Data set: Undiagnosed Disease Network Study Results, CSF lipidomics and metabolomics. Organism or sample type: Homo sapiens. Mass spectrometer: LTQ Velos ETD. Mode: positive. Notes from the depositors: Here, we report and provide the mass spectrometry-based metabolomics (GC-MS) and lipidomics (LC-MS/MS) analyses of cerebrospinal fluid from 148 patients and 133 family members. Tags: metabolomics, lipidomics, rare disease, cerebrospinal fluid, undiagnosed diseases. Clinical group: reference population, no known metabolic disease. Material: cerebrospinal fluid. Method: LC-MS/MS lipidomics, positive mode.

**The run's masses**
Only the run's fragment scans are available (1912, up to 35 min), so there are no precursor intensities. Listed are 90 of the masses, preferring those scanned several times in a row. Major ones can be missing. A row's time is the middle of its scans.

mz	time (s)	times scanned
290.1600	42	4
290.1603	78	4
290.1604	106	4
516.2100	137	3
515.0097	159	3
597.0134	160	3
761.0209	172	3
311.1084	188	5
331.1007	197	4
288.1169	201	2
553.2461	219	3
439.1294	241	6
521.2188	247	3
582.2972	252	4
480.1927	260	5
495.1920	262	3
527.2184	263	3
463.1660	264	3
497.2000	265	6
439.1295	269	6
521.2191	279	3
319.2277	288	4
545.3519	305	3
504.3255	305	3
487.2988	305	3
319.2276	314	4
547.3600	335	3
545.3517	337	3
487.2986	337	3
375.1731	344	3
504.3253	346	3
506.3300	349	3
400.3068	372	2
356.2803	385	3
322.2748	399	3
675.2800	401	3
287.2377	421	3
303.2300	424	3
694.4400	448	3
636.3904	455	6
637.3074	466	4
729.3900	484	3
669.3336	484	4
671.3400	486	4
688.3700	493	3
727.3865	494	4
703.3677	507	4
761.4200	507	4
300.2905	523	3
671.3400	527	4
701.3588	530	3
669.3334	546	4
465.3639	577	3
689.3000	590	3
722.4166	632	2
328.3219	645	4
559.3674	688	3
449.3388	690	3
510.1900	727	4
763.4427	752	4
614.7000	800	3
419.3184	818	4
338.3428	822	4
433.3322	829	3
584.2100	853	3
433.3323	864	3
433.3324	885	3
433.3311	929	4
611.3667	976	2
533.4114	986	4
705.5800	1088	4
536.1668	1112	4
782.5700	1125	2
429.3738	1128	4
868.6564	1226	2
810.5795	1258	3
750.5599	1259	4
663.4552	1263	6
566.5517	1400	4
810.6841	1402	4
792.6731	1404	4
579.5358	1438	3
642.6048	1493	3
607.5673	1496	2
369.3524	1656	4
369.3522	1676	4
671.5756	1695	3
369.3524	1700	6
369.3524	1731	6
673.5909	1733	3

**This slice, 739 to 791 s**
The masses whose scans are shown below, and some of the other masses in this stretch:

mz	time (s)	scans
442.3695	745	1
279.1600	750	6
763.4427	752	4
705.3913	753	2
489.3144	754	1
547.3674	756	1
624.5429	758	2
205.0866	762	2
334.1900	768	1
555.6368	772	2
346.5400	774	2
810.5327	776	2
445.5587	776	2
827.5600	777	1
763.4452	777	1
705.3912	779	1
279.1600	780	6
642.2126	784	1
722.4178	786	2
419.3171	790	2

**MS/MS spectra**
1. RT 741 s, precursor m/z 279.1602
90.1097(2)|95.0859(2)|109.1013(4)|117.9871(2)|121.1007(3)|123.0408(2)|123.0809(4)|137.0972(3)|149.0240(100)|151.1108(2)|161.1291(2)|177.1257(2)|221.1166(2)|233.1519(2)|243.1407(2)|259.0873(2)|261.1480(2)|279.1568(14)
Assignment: [M+H]+ of C16H22O4; a weak lead is Dibutyl phthalate, CCCCOC(=O)c1ccccc1C(=O)OCCCC or something close to it. (p = 0.51).
Peak formulas, by exact mass:
  279.1568 = precursor
  149.0240 = C8H5O3+ (C8H18O lost)

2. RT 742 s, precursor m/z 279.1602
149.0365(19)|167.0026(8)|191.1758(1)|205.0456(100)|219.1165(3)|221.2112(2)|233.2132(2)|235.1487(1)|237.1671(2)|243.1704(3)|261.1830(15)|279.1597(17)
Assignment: Ion formula C16H23O4+; adduct and structure open. This scan alone may not settle the call. Some main peaks are unassigned, so the spectrum may be mixed.

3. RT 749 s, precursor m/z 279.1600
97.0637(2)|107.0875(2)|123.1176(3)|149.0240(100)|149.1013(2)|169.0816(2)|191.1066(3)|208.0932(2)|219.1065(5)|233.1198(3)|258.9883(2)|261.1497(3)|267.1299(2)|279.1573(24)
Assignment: C16H23O4+; most likely C16H22O4 as [M+H]+. No structure assigned. (p = 0.97).
Peak formulas, by exact mass:
  279.1573 = precursor
  149.0240 = C8H5O3+ (C8H18O lost)

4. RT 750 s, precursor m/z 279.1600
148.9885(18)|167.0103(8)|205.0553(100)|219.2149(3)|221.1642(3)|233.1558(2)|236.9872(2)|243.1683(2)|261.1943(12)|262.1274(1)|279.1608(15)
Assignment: Ion formula C16H23O4+; adduct and structure open. This scan alone may not settle the call. Some main peaks are unassigned, so the spectrum may be mixed.

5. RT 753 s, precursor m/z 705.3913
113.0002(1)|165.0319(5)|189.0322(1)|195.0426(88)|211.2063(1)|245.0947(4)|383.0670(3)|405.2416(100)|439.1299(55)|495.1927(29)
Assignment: Ranked ion formulas (unconfirmed): C42H58O7P+ 0.15.

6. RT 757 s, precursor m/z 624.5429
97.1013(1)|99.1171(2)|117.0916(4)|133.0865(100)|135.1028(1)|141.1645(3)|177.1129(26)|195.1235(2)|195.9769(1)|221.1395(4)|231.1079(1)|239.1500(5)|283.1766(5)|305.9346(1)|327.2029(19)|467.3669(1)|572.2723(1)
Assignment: Best ion formula, uncertain: C34H74NO8+. (p = 0.52).
Peak formulas, by exact mass:
  327.2029 = C14H31O8+
  283.1766 = C12H27O7+
  239.1500 = C10H23O6+
  117.0916 = C6H13O2+
Chance of each structure for C34H70O8 [M+NH4]+:
  0.29 CCCCCCCCCCOCCOCCOCCOCCOCCOCCOCCOCCCCCCCCCC
  0.71 none of these

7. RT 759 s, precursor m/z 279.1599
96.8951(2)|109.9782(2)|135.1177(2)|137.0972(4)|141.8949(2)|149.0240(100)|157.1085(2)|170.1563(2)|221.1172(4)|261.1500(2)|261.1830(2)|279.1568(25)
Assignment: [M+H]+ of C16H22O4; a weak lead is Dibutyl phthalate, CCCCOC(=O)c1ccccc1C(=O)OCCCC or something close to it. (p = 0.51).
Peak formulas, by exact mass:
  279.1568 = precursor
  149.0240 = C8H5O3+ (C8H18O lost)

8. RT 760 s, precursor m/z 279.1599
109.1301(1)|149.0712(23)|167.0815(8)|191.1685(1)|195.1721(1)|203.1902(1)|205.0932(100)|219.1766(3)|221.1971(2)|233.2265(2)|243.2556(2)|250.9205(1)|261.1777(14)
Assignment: Ion formula C16H23O4+; adduct and structure open. This scan alone may not settle the call. Some main peaks are unassigned, so the spectrum may be mixed.

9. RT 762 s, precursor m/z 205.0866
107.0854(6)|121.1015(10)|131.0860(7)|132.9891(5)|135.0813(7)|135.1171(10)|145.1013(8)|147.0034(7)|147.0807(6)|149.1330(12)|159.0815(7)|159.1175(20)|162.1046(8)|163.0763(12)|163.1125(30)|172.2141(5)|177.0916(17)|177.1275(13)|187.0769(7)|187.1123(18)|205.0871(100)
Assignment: Best ion formula, uncertain: C12H13O3+. This scan alone may not settle the call.

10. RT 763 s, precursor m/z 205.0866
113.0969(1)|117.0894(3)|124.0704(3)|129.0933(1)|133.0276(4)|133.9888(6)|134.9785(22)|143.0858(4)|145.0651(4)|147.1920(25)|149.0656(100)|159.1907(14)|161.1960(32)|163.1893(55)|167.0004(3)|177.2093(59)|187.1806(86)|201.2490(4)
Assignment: Best ion formula, uncertain: C12H13O3+. This scan alone may not settle the call. Some main peaks are unassigned, so the spectrum may be mixed.

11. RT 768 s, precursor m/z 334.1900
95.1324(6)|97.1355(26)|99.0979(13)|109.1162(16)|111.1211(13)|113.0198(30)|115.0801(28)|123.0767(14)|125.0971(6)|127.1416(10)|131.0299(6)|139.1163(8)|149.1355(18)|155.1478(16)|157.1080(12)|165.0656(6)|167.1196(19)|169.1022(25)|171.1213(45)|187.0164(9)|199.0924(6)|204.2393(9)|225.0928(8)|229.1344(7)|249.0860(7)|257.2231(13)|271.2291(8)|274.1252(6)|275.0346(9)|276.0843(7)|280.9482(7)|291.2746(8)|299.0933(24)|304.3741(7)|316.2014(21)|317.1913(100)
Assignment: Fragments with one fitting formula: 169.1022 C13H13+, 157.1080 C6H13N4O+, 125.0971 C8H13O+.

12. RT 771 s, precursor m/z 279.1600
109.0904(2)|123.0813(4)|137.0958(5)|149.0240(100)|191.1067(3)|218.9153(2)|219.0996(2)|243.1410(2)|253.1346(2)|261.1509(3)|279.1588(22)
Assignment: C16H23O4+; most likely C16H22O4 as [M+H]+. No structure assigned. (p = 0.97).
Peak formulas, by exact mass:
  279.1588 = precursor
  149.0240 = C8H5O3+ (C8H18O lost)
  137.0958 = C9H13O+ (C7H10O3 lost)
  123.0813 = C8H11O+ (C8H12O3 lost)

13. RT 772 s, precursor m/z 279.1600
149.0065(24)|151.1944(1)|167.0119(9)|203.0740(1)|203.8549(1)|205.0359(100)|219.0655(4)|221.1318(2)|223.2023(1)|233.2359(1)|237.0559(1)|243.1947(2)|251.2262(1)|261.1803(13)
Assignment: Ion formula C16H23O4+; adduct and structure open. This scan alone may not settle the call. Some main peaks are unassigned, so the spectrum may be mixed.

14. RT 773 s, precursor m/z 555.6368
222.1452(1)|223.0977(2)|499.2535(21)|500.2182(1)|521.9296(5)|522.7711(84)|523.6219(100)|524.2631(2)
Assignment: Reads as inorganic or metal-containing ion. (p = 0.65)

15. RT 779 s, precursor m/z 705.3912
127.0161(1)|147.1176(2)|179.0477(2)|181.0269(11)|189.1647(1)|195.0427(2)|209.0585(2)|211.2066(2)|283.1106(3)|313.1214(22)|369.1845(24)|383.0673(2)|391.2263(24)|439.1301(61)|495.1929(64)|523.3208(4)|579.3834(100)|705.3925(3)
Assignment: Ranked ion formulas (unconfirmed): C42H58O7P+ 0.15.

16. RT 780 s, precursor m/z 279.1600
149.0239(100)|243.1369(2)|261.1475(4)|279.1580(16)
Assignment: C16H23O4+; most likely C16H22O4 as [M+H]+. No structure assigned. (p = 0.83).
Peak formulas, by exact mass:
  279.1580 = precursor
  149.0239 = C8H5O3+ (C8H18O lost)
Chance of each structure for C16H22O4 [M+H]+:
  0.34 Dibutyl phthalate, CCCCOC(=O)c1ccccc1C(=O)OCCCC
  0.04 Octyl hydrogen phthalate, CCCCCCCCOC(=O)c1ccccc1C(=O)O
  0.04 Diisobutyl phthalate, CC(C)COC(=O)c1ccccc1C(=O)OCC(C)C
  0.58 none of these

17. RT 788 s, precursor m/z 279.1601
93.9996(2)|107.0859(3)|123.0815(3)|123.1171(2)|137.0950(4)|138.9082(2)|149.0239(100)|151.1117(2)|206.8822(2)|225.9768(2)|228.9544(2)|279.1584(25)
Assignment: [M+H]+ of C16H22O4; a weak lead is Dibutyl phthalate, CCCCOC(=O)c1ccccc1C(=O)OCCCC or something close to it. (p = 0.51). Class: Benzene and substituted derivatives.
Peak formulas, by exact mass:
  279.1584 = precursor
  149.0239 = C8H5O3+ (C8H18O lost)

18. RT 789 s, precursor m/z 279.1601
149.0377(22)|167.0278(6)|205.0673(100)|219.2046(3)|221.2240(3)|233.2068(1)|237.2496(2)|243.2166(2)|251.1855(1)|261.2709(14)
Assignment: Ion formula C16H23O4+; adduct and structure open. This scan alone may not settle the call. Some main peaks are unassigned, so the spectrum may be mixed.

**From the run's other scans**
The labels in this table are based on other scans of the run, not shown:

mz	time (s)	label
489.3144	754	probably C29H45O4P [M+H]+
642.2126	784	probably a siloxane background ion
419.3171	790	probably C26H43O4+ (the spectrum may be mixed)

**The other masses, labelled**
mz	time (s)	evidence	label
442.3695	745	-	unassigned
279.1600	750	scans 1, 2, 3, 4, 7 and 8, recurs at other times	tentatively Dibutyl phthalate or an isomer, C16H22O4 [M+H]+, usually a lab contaminant (perhaps background, or a peak's tail)
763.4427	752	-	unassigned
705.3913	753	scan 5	unassigned
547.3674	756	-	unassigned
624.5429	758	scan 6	tentatively C34H74NO8+
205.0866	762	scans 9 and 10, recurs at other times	tentatively C12H13O3+ (perhaps background, or a peak's tail)
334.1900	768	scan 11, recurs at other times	unassigned (perhaps background, or a peak's tail)
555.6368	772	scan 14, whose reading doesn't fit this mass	unassigned
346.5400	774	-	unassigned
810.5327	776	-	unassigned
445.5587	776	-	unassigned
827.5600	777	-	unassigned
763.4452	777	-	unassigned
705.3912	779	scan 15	unassigned
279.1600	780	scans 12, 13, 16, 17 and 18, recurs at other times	tentatively Dibutyl phthalate or an isomer, C16H22O4 [M+H]+, usually a lab contaminant (perhaps background, or a peak's tail)
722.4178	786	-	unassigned